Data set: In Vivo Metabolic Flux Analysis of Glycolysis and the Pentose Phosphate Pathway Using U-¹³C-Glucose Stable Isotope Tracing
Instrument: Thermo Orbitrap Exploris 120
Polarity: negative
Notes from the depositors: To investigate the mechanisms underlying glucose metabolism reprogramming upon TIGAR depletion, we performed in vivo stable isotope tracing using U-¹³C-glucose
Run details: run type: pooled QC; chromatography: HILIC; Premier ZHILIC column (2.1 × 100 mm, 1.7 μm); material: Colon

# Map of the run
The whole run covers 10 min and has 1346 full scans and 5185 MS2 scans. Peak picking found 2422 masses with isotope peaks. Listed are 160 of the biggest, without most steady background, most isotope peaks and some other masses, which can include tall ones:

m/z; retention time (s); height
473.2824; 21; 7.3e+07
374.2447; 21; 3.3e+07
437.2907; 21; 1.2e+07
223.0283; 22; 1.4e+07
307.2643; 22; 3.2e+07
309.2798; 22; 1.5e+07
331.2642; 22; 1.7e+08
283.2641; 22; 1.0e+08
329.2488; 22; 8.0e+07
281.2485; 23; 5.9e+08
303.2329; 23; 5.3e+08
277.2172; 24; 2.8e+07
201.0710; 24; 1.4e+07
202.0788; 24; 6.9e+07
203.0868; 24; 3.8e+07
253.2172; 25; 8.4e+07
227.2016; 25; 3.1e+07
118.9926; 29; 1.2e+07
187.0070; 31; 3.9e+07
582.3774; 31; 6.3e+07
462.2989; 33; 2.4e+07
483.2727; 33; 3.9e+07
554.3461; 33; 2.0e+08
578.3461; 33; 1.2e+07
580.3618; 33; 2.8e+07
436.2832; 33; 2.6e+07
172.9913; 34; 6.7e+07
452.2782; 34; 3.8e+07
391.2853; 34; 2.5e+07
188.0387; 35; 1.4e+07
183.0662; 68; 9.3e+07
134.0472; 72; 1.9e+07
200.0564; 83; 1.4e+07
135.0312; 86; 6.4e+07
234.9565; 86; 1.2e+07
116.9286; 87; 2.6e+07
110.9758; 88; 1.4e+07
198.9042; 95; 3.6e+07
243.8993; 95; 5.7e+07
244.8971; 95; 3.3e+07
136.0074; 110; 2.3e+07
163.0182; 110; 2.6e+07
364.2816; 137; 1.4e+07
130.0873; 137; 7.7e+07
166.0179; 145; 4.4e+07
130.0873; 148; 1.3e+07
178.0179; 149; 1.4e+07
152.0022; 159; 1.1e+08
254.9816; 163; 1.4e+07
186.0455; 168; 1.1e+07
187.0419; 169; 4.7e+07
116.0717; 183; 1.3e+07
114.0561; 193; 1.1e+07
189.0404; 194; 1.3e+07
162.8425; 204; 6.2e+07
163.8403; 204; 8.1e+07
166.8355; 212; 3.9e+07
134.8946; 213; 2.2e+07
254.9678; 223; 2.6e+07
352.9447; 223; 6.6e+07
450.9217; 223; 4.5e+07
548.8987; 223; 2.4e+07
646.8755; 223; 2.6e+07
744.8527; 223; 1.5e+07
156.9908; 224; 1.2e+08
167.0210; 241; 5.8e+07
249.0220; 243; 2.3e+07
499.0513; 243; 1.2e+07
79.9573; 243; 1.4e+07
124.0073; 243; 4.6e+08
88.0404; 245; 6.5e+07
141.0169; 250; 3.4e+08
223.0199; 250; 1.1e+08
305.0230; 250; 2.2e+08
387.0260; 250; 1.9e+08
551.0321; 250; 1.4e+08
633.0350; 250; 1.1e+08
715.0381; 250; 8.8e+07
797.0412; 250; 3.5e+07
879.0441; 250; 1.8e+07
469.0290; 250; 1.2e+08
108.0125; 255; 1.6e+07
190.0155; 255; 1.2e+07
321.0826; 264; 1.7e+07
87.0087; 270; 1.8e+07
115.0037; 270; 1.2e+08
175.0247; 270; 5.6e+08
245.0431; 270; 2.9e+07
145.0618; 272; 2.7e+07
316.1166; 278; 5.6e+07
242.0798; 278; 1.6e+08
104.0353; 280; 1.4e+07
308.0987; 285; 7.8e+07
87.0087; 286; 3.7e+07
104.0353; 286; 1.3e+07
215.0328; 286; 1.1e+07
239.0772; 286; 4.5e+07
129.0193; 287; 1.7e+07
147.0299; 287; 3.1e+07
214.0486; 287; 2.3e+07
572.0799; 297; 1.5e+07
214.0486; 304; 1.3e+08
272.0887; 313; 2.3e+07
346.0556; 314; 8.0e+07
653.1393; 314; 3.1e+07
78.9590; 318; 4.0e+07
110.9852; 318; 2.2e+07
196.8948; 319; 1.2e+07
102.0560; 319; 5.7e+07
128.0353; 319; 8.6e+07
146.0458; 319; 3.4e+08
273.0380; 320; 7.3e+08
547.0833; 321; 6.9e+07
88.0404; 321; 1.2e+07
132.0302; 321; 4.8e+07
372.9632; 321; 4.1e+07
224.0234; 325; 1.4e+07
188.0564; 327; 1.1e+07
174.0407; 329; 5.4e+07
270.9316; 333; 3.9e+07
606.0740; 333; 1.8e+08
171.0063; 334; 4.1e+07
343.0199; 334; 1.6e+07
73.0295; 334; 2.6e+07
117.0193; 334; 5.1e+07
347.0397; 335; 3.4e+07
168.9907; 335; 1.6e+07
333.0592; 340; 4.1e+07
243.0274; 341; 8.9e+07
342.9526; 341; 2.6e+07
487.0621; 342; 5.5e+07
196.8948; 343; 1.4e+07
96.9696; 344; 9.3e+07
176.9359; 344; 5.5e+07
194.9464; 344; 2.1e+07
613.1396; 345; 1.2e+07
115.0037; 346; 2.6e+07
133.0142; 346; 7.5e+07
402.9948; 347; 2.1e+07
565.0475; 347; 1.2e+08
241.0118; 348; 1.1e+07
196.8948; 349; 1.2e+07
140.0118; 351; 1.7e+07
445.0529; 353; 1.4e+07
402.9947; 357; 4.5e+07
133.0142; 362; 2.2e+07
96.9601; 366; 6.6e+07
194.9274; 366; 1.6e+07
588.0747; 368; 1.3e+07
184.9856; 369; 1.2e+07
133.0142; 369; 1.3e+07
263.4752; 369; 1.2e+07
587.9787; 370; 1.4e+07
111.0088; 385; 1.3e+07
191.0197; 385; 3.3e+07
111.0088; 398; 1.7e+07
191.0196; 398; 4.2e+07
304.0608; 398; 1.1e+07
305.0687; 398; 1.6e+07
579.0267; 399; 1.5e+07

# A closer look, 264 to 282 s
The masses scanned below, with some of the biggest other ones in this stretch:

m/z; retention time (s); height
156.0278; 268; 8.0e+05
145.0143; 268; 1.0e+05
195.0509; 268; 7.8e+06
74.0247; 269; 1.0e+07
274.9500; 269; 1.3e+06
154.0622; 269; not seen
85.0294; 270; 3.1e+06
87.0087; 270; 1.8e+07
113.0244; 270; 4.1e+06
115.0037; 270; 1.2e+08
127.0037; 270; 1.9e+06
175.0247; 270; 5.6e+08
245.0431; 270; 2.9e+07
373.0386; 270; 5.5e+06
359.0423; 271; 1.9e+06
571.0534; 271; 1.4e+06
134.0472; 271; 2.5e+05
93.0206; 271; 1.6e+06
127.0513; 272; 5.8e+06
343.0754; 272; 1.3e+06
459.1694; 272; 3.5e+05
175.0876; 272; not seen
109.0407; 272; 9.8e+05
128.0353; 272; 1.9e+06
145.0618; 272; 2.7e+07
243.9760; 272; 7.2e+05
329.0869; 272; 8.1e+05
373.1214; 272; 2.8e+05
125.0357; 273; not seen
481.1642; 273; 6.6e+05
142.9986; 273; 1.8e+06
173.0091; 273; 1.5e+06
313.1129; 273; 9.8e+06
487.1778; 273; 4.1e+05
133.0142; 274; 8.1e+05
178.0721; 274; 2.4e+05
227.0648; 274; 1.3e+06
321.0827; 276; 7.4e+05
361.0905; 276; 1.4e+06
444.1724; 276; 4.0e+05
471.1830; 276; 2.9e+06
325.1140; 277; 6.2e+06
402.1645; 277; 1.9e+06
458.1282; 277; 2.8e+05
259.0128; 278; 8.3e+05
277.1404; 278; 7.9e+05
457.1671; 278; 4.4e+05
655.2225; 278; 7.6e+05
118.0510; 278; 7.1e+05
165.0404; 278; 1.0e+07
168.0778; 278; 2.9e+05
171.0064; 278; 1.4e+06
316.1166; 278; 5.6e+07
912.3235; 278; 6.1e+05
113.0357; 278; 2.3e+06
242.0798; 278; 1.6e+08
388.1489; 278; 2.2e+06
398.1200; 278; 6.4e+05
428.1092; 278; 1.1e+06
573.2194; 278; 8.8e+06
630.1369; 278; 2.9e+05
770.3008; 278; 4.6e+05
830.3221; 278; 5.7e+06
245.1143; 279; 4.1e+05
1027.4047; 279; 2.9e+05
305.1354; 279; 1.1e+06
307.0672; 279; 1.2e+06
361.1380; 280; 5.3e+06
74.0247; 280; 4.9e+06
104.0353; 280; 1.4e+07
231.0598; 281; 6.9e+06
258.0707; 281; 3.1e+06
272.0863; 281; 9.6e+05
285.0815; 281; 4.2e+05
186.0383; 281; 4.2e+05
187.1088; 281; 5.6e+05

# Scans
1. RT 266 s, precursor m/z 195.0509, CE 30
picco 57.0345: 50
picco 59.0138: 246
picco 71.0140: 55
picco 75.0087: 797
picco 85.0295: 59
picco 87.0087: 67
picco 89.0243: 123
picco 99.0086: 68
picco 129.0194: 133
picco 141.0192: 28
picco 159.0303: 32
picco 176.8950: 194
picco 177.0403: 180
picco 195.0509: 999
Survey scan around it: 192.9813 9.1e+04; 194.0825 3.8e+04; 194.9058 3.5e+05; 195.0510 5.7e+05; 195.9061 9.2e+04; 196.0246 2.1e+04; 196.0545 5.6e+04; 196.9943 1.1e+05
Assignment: Level 3: C6H12O7 | [M-H]- | Gluconic acid or isomer | O=C(O)C(O)C(O)C(O)C(O)CO.
Peak assignments: 57.0345 C3H5O-; 59.0138 C2H3O2-; 71.0140 C3H3O2-; 75.0087 C2H3O3-; 85.0295 C4H5O2-; 87.0087 C3H3O3-; 89.0243 C3H5O3-; 99.0086 C4H3O3-; 129.0194 C5H5O4-; 141.0192 C6H5O4- (3 H2O lost); 159.0303 C6H7O5- (2 H2O lost); 177.0403 C6H9O6- (H2O lost); 195.0509 C6H11O7- (precursor)

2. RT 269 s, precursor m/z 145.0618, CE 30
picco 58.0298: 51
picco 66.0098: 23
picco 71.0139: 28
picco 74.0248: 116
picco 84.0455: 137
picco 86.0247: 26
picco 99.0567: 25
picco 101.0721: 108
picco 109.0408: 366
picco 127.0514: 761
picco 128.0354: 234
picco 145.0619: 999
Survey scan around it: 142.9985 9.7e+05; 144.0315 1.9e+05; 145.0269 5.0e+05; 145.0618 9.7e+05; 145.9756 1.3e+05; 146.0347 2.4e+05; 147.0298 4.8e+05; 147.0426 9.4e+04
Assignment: [M-H]- of Glutamine (C5H10N2O3); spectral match. NC(=O)CCC(N)C(=O)O Ambiguous: Ala-gly (CC(N)C(=O)NCC(=O)O) fits too. Belongs to Organic acids and derivatives > Carboxylic acids and derivatives.
Peak assignments: 74.0248 C2H4NO2- (C3H5NO lost); 84.0455 C4H6NO- (CH3NO2 lost); 101.0721 C4H9N2O- (CO2 lost); 109.0408 C5H5N2O- (2 H2O lost); 127.0514 C5H7N2O2- (H2O lost); 128.0354 C5H6NO3- (NH3 lost); 145.0619 C5H9N2O3- (precursor)

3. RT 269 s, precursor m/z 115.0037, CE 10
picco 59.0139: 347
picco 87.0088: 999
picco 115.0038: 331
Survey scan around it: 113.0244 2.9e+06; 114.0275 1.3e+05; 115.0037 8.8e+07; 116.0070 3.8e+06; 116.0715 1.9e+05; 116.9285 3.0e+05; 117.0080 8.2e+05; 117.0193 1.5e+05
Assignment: Likely formula C4H4O4 ([M-H]-, ion C4H3O4-).
Structure candidates for C4H4O4 [M-H]-, most likely first: 2-formyloxyprop-2-enoic acid, C=C(OC=O)C(=O)O, p=8%; 3,3-dihydroxyfuran-2-one, O=C1OC=CC1(O)O, p=7%; Formylpyruvate, O=CCC(=O)C(=O)O, p=4%; not listed, p=81%
Peak assignments: 59.0139 C2H3O2- (C2O2 lost); 87.0088 C3H3O3- (CO lost); 115.0038 C4H3O4- (precursor)

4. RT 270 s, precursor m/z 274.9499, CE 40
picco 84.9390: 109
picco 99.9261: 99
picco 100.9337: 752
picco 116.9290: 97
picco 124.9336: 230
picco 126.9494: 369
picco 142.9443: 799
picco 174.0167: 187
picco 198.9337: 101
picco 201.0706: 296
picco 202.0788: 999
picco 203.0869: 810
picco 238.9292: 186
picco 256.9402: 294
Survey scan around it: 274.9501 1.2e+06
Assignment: Likely inorganic or metal-containing ion.

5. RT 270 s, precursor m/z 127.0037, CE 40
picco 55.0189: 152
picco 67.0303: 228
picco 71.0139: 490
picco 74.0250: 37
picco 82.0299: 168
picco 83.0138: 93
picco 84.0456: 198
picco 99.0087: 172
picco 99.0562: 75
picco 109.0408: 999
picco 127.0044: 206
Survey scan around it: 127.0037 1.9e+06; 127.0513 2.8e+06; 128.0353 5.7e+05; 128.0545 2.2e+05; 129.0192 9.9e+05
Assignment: Composition C5H3O4-; not identified further. The spectrum may be mixed.

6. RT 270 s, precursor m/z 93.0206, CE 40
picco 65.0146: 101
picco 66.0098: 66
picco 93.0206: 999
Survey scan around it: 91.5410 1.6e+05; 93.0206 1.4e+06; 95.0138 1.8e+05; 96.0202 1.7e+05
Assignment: Likely formula C3H2N4 ([M-H]-, ion C3HN4-).

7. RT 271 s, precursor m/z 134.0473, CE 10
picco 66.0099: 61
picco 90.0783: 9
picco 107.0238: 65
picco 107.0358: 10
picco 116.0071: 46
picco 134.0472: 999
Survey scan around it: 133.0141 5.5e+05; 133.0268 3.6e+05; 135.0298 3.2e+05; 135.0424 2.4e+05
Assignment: Likely formula C5H5N5 ([M-H]-, ion C5H4N5-).
Structure candidates for C5H5N5 [M-H]-, most likely first: Adenine, Nc1nc[nH]c2ncnc1-2, p=12%; not listed, p=88%
Peak assignments: 107.0358 C4H3N4- (HCN lost); 134.0472 C5H4N5- (precursor)

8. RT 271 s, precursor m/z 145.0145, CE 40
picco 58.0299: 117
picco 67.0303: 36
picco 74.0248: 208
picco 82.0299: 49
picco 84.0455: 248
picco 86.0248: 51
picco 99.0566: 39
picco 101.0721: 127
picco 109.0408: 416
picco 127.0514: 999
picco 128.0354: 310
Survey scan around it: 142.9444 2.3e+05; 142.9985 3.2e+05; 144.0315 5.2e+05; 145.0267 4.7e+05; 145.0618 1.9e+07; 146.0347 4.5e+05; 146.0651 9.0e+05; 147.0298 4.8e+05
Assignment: Ion formula probably C5H5O5-. Another ion of the same compound would help confirm this. Much of the strong signal is not assigned to this ion.

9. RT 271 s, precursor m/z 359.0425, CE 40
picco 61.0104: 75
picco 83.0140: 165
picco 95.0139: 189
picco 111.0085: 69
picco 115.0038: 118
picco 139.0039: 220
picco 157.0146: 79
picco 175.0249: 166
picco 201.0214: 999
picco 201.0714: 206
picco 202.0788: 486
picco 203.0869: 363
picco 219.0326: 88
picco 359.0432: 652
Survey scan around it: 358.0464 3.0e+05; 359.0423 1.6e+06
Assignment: By mass alone: 157.0146 C6H5O5-, 115.0038 C4H3O4-, 111.0085 C5H3O3-, 95.0139 C5H3O2-, 83.0140 C4H3O2-.

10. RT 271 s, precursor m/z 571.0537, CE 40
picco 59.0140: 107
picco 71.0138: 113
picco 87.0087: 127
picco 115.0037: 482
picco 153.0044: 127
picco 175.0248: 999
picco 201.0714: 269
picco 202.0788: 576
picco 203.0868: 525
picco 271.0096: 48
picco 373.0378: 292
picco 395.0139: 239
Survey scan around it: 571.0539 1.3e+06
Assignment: By mass alone: 115.0037 C4H3O4-, 87.0087 C3H3O3-, 71.0138 C3H3O2-, 59.0140 C2H3O2-. Formula candidates: C17H19N2O20-, score 0.49.

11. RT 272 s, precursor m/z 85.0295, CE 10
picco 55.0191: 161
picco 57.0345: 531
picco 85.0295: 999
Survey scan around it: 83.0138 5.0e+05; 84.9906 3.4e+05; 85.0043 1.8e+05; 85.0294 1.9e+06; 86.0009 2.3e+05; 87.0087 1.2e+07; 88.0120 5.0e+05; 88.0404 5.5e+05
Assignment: Likely formula C4H6O2 ([M-H]-, ion C4H5O2-).
Structure candidates for C4H6O2 [M-H]-, most likely first: Methacrylic acid, C=C(C)C(=O)O, p=33%; Crotonic acid, CC=CC(=O)O, p=14%; not listed, p=53%
Peak assignments: 55.0191 C3H3O- (CH2O lost); 57.0345 C3H5O- (CO lost); 85.0295 C4H5O2- (precursor)

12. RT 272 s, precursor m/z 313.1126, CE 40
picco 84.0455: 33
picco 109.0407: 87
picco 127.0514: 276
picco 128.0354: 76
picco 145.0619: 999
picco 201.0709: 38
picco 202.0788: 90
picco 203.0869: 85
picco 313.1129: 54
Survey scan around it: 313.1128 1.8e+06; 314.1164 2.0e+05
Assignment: Comes out with scan 2, and together they fit one molecule, C5H10N2O3, as [M-H]- there and [2M+Na-2H]- here. Going by this scan only: By mass alone: 145.0619 C5H9N2O3-, 128.0354 C5H6NO3-, 127.0514 C5H7N2O2-, 109.0407 C5H5N2O-.

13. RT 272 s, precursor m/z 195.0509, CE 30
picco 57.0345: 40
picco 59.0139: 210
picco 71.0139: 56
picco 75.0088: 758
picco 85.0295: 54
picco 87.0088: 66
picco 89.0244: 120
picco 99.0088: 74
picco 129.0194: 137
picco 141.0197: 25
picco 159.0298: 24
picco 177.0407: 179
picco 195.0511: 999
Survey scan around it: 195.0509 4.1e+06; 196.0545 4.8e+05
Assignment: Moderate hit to Gluconic acid, O=C(O)C(O)C(O)C(O)C(O)CO; C6H12O7 as [M-H]-. The formula is firmer than the structure.
Peak assignments: 57.0345 C3H5O-; 59.0139 C2H3O2-; 71.0139 C3H3O2-; 75.0088 C2H3O3-; 85.0295 C4H5O2-; 87.0088 C3H3O3-; 89.0244 C3H5O3-; 99.0088 C4H3O3-; 129.0194 C5H5O4-; 159.0298 C6H7O5- (2 H2O lost); 177.0407 C6H9O6- (H2O lost); 195.0511 C6H11O7- (precursor)

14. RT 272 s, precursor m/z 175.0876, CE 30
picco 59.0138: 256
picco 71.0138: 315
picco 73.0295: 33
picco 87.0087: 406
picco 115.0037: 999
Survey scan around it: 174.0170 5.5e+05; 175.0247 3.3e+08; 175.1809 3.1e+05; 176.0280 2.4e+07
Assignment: Unassigned.

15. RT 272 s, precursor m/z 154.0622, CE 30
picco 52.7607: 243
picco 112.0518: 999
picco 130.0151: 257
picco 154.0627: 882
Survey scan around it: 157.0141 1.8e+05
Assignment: Likely formula C6H9N3O2 ([M-H]-, ion C6H8N3O2-). This scan alone may not settle the call.
Peak assignments: 112.0518 C4H6N3O- (C2H2O lost); 154.0627 C6H8N3O2- (precursor)

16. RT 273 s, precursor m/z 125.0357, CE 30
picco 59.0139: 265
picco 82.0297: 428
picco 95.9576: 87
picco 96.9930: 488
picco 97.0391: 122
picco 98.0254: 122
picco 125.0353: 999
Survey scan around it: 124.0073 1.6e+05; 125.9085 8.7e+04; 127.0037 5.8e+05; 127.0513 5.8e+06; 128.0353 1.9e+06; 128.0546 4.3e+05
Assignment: Likely formula C5H6N2O2 ([M-H]-, ion C5H5N2O2-).
Structure candidates for C5H6N2O2 [M-H]-, most likely first: Thymine, Cc1cnc(O)nc1O, p=31%; 6-methyl-1H-pyrimidine-2,4-dione, Cc1cc(=O)[nH]c(=O)[nH]1, p=11%; 1,5-dihydro-1,3-diazepine-2,4-dione, O=C1CC=CNC(=O)N1, p=6%; 4-ethenyl-5-hydroxy-1,3-dihydroimidazol-2-one, C=Cc1[nH]c(=O)[nH]c1O, p=4%; not listed, p=48%
Peak assignments: 59.0139 C2H3O2- (C3H2N2 lost); 82.0297 C4H4NO- (HNCO lost); 98.0254 C4H4NO2- (HCN lost); 125.0353 C5H5N2O2- (precursor)

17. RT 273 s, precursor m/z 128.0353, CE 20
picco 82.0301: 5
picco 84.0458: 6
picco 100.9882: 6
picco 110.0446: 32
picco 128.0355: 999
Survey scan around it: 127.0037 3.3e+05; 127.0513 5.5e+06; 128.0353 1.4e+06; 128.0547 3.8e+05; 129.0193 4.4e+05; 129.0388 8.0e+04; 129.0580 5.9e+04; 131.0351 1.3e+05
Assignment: Composition C5H6NO3-; not identified further.

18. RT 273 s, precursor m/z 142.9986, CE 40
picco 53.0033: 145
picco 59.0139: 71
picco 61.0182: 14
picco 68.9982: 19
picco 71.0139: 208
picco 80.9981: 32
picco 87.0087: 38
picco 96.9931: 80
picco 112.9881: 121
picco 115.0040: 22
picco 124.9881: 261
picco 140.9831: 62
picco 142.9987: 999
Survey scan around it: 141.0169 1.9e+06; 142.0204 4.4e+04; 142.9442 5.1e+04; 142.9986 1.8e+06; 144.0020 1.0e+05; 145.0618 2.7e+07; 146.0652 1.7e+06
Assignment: Composition C5H3O5-; not identified further.
Peak assignments: 53.0033 C3HO- (C2H2O4 lost); 59.0139 C2H3O2- (C3O3 lost); 68.9982 C3HO2- (C2H2O3 lost); 71.0139 C3H3O2- (C2O3 lost); 80.9981 C4HO2- (CH2O3 lost); 87.0087 C3H3O3- (C2O2 lost); 96.9931 C4HO3- (CH2O2 lost); 112.9881 C4HO4- (CH2O lost); 115.0040 C4H3O4- (CO lost); 142.9987 C5H3O5- (precursor)

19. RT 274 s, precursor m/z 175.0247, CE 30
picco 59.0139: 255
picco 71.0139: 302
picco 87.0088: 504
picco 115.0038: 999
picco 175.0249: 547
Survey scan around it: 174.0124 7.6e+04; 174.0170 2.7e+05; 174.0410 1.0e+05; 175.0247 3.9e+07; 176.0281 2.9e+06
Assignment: Appears at about the same time as scan 3, and the two masses fit one molecule, C4H4O4, as [M-H]- there and [M+CH3COO]- here. Without that clue: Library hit: Ascorbic acid; C6H8O6; [M-H]-; O=C1OC(C(O)CO)C(O)=C1O. Alternative with the same formula: OCC(O)c1oc(O)c(O)c1O. Class: Organoheterocyclic compounds > Dihydrofurans.
Peak assignments: 59.0139 C2H3O2-; 71.0139 C3H3O2-; 87.0088 C3H3O3- (C3H4O3 lost); 115.0038 C4H3O4- (C2H4O2 lost); 175.0249 C6H7O6- (precursor)

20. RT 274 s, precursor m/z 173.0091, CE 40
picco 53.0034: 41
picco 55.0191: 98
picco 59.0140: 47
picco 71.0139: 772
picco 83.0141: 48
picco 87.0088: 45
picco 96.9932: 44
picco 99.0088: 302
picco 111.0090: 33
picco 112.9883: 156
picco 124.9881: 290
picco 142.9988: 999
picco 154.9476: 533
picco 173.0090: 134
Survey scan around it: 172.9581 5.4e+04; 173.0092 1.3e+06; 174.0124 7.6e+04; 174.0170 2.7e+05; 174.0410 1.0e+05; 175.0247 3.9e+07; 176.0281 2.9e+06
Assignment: Level 2: Dehydroascorbic acid | C6H6O6 | [M-H]- | O=C1OC(C(O)CO)C(=O)C1=O. Belongs to Lactones.
Peak assignments: 53.0034 C3HO-; 55.0191 C3H3O-; 59.0140 C2H3O2- acetate or sugar cross-ring ion; 71.0139 C3H3O2-; 83.0141 C4H3O2- (C2H2O4 lost); 87.0088 C3H3O3- (C3H2O3 lost); 96.9932 C4HO3- (C2H4O3 lost); 99.0088 C4H3O3- (C2H2O3 lost); 111.0090 C5H3O3- (CH2O3 lost); 112.9883 C4HO4- from *C1OC(=O)C(=O)C1=O; 142.9988 C5H3O5- (CH2O lost); 173.0090 C6H5O6- (precursor)

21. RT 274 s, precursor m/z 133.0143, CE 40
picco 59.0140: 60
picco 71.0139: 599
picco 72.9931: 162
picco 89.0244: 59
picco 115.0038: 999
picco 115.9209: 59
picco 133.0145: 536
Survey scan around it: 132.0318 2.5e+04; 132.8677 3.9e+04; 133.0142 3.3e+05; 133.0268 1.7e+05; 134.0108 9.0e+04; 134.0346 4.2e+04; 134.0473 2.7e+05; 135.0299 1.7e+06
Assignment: Composition C4H5O5-; not identified further. Class: Hydroxy acids and derivatives.
Peak assignments: 59.0140 C2H3O2- (C2H2O3 lost); 71.0139 C3H3O2- (CH2O3 lost); 72.9931 C2HO3- (C2H4O2 lost); 89.0244 C3H5O3- (CO2 lost); 115.0038 C4H3O4- (H2O lost); 133.0145 C4H5O5- (precursor)

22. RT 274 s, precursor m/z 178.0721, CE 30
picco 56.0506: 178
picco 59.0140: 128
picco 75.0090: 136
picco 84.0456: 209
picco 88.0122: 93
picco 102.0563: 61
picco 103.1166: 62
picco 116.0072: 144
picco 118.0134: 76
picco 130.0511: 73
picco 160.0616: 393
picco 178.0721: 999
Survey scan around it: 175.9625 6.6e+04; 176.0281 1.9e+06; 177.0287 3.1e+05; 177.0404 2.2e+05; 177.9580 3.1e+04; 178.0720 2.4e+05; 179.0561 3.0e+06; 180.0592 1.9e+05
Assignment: Composition C6H12NO5-; not identified further.
Structure candidates for C6H13NO5 [M-H]-, most likely first: Tricine, O=C(O)CNC(CO)(CO)CO, p=47%; 2-(2,3,4-trihydroxybutylamino)acetic acid, O=C(O)CNCC(O)C(O)CO, p=13%; O=C(O)C[N+]([O-])(CCO)CCO (in silico), p=3%; not listed, p=37%
Peak assignments: 56.0506 C3H6N-; 59.0140 C2H3O2-; 75.0090 C2H3O3-; 84.0456 C4H6NO- (C2H6O4 lost); 102.0563 C4H8NO2- (C2H4O3 lost); 130.0511 C5H8NO3- (CH4O2 lost); 160.0616 C6H10NO4- (H2O lost); 178.0721 C6H12NO5- (precursor)

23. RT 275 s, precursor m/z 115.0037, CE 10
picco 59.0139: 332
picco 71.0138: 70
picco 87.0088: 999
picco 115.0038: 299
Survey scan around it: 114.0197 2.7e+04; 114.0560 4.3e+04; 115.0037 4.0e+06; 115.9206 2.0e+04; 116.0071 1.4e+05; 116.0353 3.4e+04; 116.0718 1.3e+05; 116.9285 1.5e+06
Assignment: Elutes with scan 19, whose fragments include this mass, so it may be a piece broken off in the ion source. From this scan alone: Composition C4H3O4-; not identified further.
Peak assignments: 59.0139 C2H3O2- (C2O2 lost); 71.0138 C3H3O2- (CO2 lost); 87.0088 C3H3O3- (CO lost); 115.0038 C4H3O4- (precursor)

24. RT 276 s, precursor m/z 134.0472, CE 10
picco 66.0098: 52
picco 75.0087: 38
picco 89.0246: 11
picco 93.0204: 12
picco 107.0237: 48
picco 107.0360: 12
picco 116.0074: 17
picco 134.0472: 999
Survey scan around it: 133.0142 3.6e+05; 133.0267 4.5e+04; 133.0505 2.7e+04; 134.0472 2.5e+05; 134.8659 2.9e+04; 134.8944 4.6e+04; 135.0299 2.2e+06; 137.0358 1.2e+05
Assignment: Composition C5H4N5-; not identified further.
Peak assignments: 107.0360 C4H3N4- (HCN lost); 134.0472 C5H4N5- (precursor)

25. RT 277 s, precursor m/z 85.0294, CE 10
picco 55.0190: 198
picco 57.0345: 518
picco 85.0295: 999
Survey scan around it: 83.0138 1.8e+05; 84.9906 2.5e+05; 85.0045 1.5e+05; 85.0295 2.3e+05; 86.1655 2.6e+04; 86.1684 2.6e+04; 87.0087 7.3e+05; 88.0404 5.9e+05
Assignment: Likely formula C4H6O2 ([M-H]-, ion C4H5O2-).
Structure candidates for C4H6O2 [M-H]-, most likely first: Methacrylic acid, C=C(C)C(=O)O, p=33%; Crotonic acid, CC=CC(=O)O, p=14%; not listed, p=53%
Peak assignments: 55.0190 C3H3O- (CH2O lost); 57.0345 C3H5O- (CO lost); 85.0295 C4H5O2- (precursor)

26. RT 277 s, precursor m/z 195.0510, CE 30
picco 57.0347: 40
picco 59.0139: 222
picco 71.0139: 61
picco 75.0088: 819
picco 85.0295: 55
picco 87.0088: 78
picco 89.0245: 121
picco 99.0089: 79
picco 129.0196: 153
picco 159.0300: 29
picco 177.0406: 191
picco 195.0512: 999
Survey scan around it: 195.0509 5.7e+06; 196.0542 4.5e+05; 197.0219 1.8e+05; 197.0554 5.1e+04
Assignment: [M-H]- of C6H12O7. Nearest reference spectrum Gluconic acid, O=C(O)C(O)C(O)C(O)C(O)CO; the fit is partial, so an isomer is as likely. Compound class: Organic oxygen compounds / Organooxygen compounds.
Peak assignments: 57.0347 C3H5O-; 59.0139 C2H3O2-; 71.0139 C3H3O2-; 75.0088 C2H3O3-; 85.0295 C4H5O2-; 87.0088 C3H3O3-; 89.0245 C3H5O3-; 99.0089 C4H3O3-; 129.0196 C5H5O4-; 159.0300 C6H7O5- (2 H2O lost); 177.0406 C6H9O6- (H2O lost); 195.0512 C6H11O7- (precursor)

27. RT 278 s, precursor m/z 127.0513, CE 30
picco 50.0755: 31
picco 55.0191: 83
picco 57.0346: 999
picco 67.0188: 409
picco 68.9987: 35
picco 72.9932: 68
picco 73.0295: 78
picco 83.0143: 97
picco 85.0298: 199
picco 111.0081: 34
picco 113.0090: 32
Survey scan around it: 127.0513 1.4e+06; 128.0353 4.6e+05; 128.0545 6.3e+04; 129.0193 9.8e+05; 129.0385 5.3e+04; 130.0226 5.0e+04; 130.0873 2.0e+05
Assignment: Elutes with scan 2, and together they fit one molecule, C5H10N2O3, as [M-H]- there and [M-H-H2O]- here. The ion is then C5H7N2O2-.
Peak assignments: 55.0191 C3H3O- (C2H4N2O lost); 57.0346 C3H5O- (C2H2N2O lost); 67.0188 C4H3O- (CH4N2O lost); 73.0295 C3H5O2- (C2H2N2 lost); 83.0143 C4H3O2- (CH4N2 lost); 85.0298 C4H5O2- (CH2N2 lost)

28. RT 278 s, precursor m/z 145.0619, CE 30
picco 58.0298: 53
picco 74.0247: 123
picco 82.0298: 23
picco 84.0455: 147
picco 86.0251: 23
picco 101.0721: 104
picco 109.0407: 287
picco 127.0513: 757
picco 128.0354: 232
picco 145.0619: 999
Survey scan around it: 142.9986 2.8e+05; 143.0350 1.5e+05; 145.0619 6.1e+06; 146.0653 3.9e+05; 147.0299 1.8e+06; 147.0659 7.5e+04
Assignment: Putatively Glutamine (C5H10N2O3, [M-H]-): NC(=O)CCC(N)C(=O)O The spectrum does not separate it from Ala-gly (CC(N)C(=O)NCC(=O)O). Belongs to Organic acids and derivatives / Carboxylic acids and derivatives.
Peak assignments: 74.0247 C2H4NO2- (C3H5NO lost); 84.0455 C4H6NO- (CH3NO2 lost); 101.0721 C4H9N2O- (CO2 lost); 109.0407 C5H5N2O- (2 H2O lost); 127.0513 C5H7N2O2- (H2O lost); 128.0354 C5H6NO3- (NH3 lost); 145.0619 C5H9N2O3- (precursor)

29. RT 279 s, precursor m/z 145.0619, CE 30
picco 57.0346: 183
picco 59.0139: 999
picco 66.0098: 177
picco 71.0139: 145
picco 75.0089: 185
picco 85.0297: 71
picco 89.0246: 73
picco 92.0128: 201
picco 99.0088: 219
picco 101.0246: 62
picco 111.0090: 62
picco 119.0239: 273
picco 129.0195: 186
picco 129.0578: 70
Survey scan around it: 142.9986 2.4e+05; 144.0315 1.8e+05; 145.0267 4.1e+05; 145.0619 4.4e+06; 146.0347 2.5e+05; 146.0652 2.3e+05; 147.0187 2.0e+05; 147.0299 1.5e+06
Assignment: Composition C5H9N2O3-; not identified further.
Structure candidates for C5H10N2O3 [M-H]-, most likely first: Glutamine, NC(=O)CCC(N)C(=O)O, p=10%; not listed, p=90%
Peak assignments: 57.0346 C3H5O- (C2H4N2O2 lost); 59.0139 C2H3O2- (C3H6N2O lost); 71.0139 C3H3O2- (C2H6N2O lost); 75.0089 C2H3O3- (C3H6N2 lost); 85.0297 C4H5O2- (CH4N2O lost); 89.0246 C3H5O3- (C2H4N2 lost); 99.0088 C4H3O3- (CH6N2 lost); 101.0246 C4H5O3- (CH4N2 lost)

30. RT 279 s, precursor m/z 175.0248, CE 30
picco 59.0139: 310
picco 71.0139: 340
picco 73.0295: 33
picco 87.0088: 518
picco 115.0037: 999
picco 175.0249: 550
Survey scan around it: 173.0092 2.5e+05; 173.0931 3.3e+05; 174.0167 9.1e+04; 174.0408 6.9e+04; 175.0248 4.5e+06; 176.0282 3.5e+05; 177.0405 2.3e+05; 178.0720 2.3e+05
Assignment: Comes out with scan 3, and together they fit one molecule, C4H4O4, as [M-H]- there and [M+CH3COO]- here. From this scan alone: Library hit: Ascorbic acid; C6H8O6; [M-H]-; O=C1OC(C(O)CO)C(O)=C1O. Could also be OCC(O)c1oc(O)c(O)c1O.
Peak assignments: 59.0139 C2H3O2-; 71.0139 C3H3O2-; 73.0295 C3H5O2-; 87.0088 C3H3O3- (C3H4O3 lost); 115.0037 C4H3O4- (C2H4O2 lost); 175.0249 C6H7O6- (precursor)

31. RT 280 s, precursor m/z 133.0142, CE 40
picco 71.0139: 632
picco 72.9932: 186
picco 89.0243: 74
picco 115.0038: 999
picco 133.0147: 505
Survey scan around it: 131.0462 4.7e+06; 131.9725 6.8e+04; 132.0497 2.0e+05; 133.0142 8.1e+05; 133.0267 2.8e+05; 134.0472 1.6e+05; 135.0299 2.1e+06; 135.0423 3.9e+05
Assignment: Composition C4H5O5-; not identified further. Class: Hydroxy acids and derivatives.
Peak assignments: 71.0139 C3H3O2- (CH2O3 lost); 72.9932 C2HO3- (C2H4O2 lost); 89.0243 C3H5O3- (CO2 lost); 115.0038 C4H3O4- (H2O lost); 133.0147 C4H5O5- (precursor)

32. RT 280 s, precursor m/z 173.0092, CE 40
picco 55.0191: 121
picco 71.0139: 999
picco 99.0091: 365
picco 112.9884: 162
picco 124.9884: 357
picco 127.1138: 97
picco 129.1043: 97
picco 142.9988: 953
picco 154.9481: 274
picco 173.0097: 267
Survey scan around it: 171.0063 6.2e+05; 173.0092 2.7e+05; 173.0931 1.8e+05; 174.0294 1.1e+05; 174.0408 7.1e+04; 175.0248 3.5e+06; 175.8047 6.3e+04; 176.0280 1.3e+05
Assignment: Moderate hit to Dehydroascorbic acid, O=C1OC(C(O)CO)C(=O)C1=O; C6H6O6 as [M-H]-. The formula is firmer than the structure.
Peak assignments: 55.0191 C3H3O-; 71.0139 C3H3O2-; 99.0091 C4H3O3- (C2H2O3 lost); 112.9884 C4HO4- (C2H4O2 lost); 142.9988 C5H3O5- (CH2O lost); 173.0097 C6H5O6- (precursor)

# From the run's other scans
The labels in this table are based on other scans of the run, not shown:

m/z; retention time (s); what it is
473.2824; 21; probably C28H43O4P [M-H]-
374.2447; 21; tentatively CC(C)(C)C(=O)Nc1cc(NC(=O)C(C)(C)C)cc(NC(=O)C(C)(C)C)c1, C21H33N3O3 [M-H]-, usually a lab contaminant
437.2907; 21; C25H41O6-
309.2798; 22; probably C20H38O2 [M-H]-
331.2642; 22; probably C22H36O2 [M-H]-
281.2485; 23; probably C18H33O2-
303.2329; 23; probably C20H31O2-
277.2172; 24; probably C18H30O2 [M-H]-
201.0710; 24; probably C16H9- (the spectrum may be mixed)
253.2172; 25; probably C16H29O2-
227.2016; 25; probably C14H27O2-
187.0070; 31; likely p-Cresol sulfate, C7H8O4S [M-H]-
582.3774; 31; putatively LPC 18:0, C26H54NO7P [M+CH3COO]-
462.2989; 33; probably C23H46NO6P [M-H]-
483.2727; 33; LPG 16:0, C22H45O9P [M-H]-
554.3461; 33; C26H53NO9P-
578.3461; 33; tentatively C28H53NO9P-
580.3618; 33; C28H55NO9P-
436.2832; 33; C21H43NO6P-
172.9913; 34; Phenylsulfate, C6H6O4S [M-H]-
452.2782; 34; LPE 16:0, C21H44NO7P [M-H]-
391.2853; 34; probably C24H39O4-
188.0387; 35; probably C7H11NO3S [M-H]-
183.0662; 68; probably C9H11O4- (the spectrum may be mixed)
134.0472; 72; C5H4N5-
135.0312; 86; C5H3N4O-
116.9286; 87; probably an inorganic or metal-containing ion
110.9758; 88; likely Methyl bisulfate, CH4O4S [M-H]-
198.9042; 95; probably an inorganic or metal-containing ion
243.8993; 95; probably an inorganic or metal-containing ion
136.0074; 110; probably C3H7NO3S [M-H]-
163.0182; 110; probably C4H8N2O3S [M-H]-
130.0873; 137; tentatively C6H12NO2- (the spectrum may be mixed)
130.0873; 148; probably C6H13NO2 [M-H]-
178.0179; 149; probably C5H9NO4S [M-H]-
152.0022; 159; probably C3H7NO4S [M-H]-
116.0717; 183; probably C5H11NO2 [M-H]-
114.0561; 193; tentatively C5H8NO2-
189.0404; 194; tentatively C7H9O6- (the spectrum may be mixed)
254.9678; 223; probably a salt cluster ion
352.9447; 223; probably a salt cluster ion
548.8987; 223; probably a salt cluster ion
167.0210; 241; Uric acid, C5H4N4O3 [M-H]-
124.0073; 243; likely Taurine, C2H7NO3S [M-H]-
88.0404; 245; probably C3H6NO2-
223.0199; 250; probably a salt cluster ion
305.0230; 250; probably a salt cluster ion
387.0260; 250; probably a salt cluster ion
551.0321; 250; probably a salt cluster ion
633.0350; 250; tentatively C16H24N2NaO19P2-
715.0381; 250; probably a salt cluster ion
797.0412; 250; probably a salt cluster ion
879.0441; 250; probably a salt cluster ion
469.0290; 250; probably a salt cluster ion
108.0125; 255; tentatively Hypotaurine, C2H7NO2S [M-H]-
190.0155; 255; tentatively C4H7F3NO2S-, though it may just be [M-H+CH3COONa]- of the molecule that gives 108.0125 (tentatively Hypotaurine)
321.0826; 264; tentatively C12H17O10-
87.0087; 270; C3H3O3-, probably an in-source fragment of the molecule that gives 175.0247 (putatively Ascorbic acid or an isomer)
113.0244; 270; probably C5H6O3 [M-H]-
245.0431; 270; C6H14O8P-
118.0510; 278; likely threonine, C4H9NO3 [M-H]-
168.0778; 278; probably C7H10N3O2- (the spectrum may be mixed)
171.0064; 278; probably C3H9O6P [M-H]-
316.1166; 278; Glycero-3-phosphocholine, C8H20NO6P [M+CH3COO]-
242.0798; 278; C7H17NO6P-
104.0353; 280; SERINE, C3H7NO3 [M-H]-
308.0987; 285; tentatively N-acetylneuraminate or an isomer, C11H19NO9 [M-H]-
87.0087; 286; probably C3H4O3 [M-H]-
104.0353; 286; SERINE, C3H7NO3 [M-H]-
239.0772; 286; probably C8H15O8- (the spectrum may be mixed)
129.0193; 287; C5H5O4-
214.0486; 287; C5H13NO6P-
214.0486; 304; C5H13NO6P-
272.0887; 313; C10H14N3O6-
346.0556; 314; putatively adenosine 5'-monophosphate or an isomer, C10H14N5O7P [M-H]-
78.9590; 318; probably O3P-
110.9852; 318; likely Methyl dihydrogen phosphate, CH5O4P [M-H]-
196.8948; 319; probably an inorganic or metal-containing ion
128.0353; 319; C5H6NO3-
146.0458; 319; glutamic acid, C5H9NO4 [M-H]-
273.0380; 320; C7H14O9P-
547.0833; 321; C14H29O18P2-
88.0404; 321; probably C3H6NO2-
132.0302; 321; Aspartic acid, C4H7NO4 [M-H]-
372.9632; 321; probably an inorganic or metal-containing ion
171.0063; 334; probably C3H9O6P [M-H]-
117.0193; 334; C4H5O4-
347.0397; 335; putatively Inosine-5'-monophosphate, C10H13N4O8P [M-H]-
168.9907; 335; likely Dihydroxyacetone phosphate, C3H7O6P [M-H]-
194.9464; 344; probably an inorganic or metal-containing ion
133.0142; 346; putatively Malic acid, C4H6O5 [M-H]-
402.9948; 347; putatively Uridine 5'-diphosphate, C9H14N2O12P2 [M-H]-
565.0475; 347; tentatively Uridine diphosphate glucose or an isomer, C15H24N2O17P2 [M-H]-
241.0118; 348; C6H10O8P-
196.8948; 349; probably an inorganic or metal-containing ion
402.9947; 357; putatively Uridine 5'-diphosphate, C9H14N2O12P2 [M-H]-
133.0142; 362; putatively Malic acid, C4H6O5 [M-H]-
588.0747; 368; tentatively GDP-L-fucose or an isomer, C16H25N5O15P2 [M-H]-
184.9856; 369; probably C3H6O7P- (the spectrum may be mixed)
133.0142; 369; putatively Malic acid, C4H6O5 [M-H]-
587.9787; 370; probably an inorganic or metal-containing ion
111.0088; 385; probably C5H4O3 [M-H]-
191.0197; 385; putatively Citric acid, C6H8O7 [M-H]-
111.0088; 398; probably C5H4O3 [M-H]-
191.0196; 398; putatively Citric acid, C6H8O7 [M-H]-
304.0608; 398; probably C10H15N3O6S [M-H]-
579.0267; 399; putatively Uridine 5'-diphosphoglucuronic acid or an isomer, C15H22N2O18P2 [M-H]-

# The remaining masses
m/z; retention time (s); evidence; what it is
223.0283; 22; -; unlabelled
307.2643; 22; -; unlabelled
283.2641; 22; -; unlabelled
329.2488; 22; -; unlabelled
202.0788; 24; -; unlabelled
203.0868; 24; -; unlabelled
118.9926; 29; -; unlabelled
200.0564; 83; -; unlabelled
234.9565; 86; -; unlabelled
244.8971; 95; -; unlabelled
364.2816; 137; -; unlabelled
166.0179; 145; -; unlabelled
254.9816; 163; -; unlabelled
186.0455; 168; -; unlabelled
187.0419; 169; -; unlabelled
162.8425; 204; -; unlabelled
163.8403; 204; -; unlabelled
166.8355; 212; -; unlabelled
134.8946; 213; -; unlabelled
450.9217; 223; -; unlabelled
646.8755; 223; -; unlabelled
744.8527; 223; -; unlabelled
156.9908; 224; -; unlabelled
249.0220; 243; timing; probably [2M-H]- of the molecule that gives 124.0073 (likely Taurine)
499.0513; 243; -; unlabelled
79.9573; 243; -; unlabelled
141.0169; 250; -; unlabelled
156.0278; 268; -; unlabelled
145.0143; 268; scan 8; tentatively C5H5O5- (the spectrum may be mixed)
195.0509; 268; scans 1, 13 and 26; tentatively Gluconic acid or an isomer, C6H12O7 [M-H]-
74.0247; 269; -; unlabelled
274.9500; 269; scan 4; probably an inorganic or metal-containing ion
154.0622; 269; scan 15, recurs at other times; probably C6H9N3O2 [M-H]- (not in the survey scan, so doubtful) (perhaps background, or a peak's tail)
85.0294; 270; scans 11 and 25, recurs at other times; probably C4H6O2 [M-H]- (perhaps background, or a peak's tail)
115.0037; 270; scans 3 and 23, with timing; C4H3O4-, probably an in-source fragment of the molecule that gives 175.0247 (putatively Ascorbic acid or an isomer)
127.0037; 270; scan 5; probably C5H3O4- (the spectrum may be mixed)
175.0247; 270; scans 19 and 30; putatively Ascorbic acid or an isomer, C6H8O6 [M-H]-
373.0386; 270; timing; probably [2M+Na-2H]- of the molecule that gives 175.0247 (putatively Ascorbic acid or an isomer)
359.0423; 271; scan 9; unlabelled
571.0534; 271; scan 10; unlabelled
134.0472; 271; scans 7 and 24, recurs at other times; probably C5H5N5 [M-H]- (perhaps background, or a peak's tail)
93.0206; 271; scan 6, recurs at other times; probably C3H2N4 [M-H]- (perhaps background, or a peak's tail)
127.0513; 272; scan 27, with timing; probably [M-H-H2O]- of the molecule that gives 145.0618 (putatively Glutamine or an isomer)
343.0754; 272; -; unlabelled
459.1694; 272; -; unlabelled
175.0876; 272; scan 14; unlabelled
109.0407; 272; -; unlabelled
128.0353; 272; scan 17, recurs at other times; probably C5H6NO3- (perhaps background, or a peak's tail)
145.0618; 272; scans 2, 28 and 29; putatively Glutamine or an isomer, C5H10N2O3 [M-H]-
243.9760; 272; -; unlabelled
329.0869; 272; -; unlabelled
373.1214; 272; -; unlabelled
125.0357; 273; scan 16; probably C5H6N2O2 [M-H]- (not in the survey scan, so doubtful)
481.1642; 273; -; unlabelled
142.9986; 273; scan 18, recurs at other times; C5H3O5- (perhaps background, or a peak's tail)
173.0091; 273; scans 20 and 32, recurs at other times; putatively Dehydroascorbic acid, C6H6O6 [M-H]- (perhaps background, or a peak's tail)
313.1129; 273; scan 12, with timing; probably [2M+Na-2H]- of the molecule that gives 145.0618 (putatively Glutamine or an isomer)
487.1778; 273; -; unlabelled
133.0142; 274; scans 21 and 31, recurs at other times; C4H5O5- (perhaps background, or a peak's tail)
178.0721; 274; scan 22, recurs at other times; C6H12NO5- (perhaps background, or a peak's tail)
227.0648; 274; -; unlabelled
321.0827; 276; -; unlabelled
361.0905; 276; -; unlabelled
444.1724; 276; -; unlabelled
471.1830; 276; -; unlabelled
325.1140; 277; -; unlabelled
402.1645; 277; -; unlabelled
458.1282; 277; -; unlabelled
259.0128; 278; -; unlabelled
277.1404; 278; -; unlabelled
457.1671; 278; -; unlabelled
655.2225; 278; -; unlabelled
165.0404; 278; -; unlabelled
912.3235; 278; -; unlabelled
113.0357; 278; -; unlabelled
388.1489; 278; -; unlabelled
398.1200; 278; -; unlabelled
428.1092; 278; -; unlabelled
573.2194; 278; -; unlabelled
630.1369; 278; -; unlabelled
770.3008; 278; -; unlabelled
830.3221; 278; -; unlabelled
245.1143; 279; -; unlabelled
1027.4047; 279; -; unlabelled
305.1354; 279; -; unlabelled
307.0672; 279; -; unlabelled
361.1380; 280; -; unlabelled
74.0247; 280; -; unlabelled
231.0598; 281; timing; probably [2M+Na-2H]- of the molecule that gives 104.0353 (SERINE)
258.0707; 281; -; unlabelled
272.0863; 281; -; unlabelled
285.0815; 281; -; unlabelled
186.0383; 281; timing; probably [M-H+CH3COONa]- of the molecule that gives 104.0353 (SERINE)
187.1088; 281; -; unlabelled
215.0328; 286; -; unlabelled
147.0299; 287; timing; probably [M+CH3COO]- of the molecule that gives 87.0087 (C3H4O3)
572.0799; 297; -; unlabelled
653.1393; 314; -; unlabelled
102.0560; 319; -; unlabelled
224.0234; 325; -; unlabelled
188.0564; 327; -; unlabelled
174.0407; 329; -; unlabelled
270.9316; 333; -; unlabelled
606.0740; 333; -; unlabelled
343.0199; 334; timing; probably [2M-H]- of the molecule that gives 171.0063 (C3H9O6P)
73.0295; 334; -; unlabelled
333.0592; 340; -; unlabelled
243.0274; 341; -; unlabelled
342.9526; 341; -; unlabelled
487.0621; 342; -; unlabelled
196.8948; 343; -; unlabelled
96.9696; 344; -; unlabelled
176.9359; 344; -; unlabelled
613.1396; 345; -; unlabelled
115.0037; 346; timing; probably [M-H-H2O]- of the molecule that gives 133.0142 (putatively Malic acid)
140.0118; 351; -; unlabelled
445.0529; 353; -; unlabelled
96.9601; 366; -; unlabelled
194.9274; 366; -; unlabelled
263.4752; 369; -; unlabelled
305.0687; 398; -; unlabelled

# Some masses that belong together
- At 243 s, 2 masses probably come from one molecule, likely Taurine (C2H7NO3S): 124.0073 [M-H]- and 249.0220 [2M-H]-.
- At 270 s, 4 masses probably come from one molecule, putatively Ascorbic acid or an isomer (C6H8O6): 175.0247 [M-H]-, 373.0386 [2M+Na-2H]-, 87.0087 fragment and 115.0037 fragment.
- At 272 s, 3 masses probably come from one molecule, putatively Glutamine or an isomer (C5H10N2O3): 145.0618 [M-H]-, 127.0513 [M-H-H2O]- and 313.1129 [2M+Na-2H]-.
- At 280 s, 3 masses probably come from one molecule, SERINE (C3H7NO3): 104.0353 [M-H]-, 186.0383 [M-H+CH3COONa]- and 231.0598 [2M+Na-2H]-.
- At 286 s, 2 masses probably come from one molecule, C3H4O3: 87.0087 [M-H]- and 147.0299 [M+CH3COO]-.
- At 334 s, 2 masses probably come from one molecule, C3H9O6P: 171.0063 [M-H]- and 343.0199 [2M-H]-.
- At 346 s, 2 masses probably come from one molecule, putatively Malic acid (C4H6O5): 133.0142 [M-H]- and 115.0037 [M-H-H2O]-.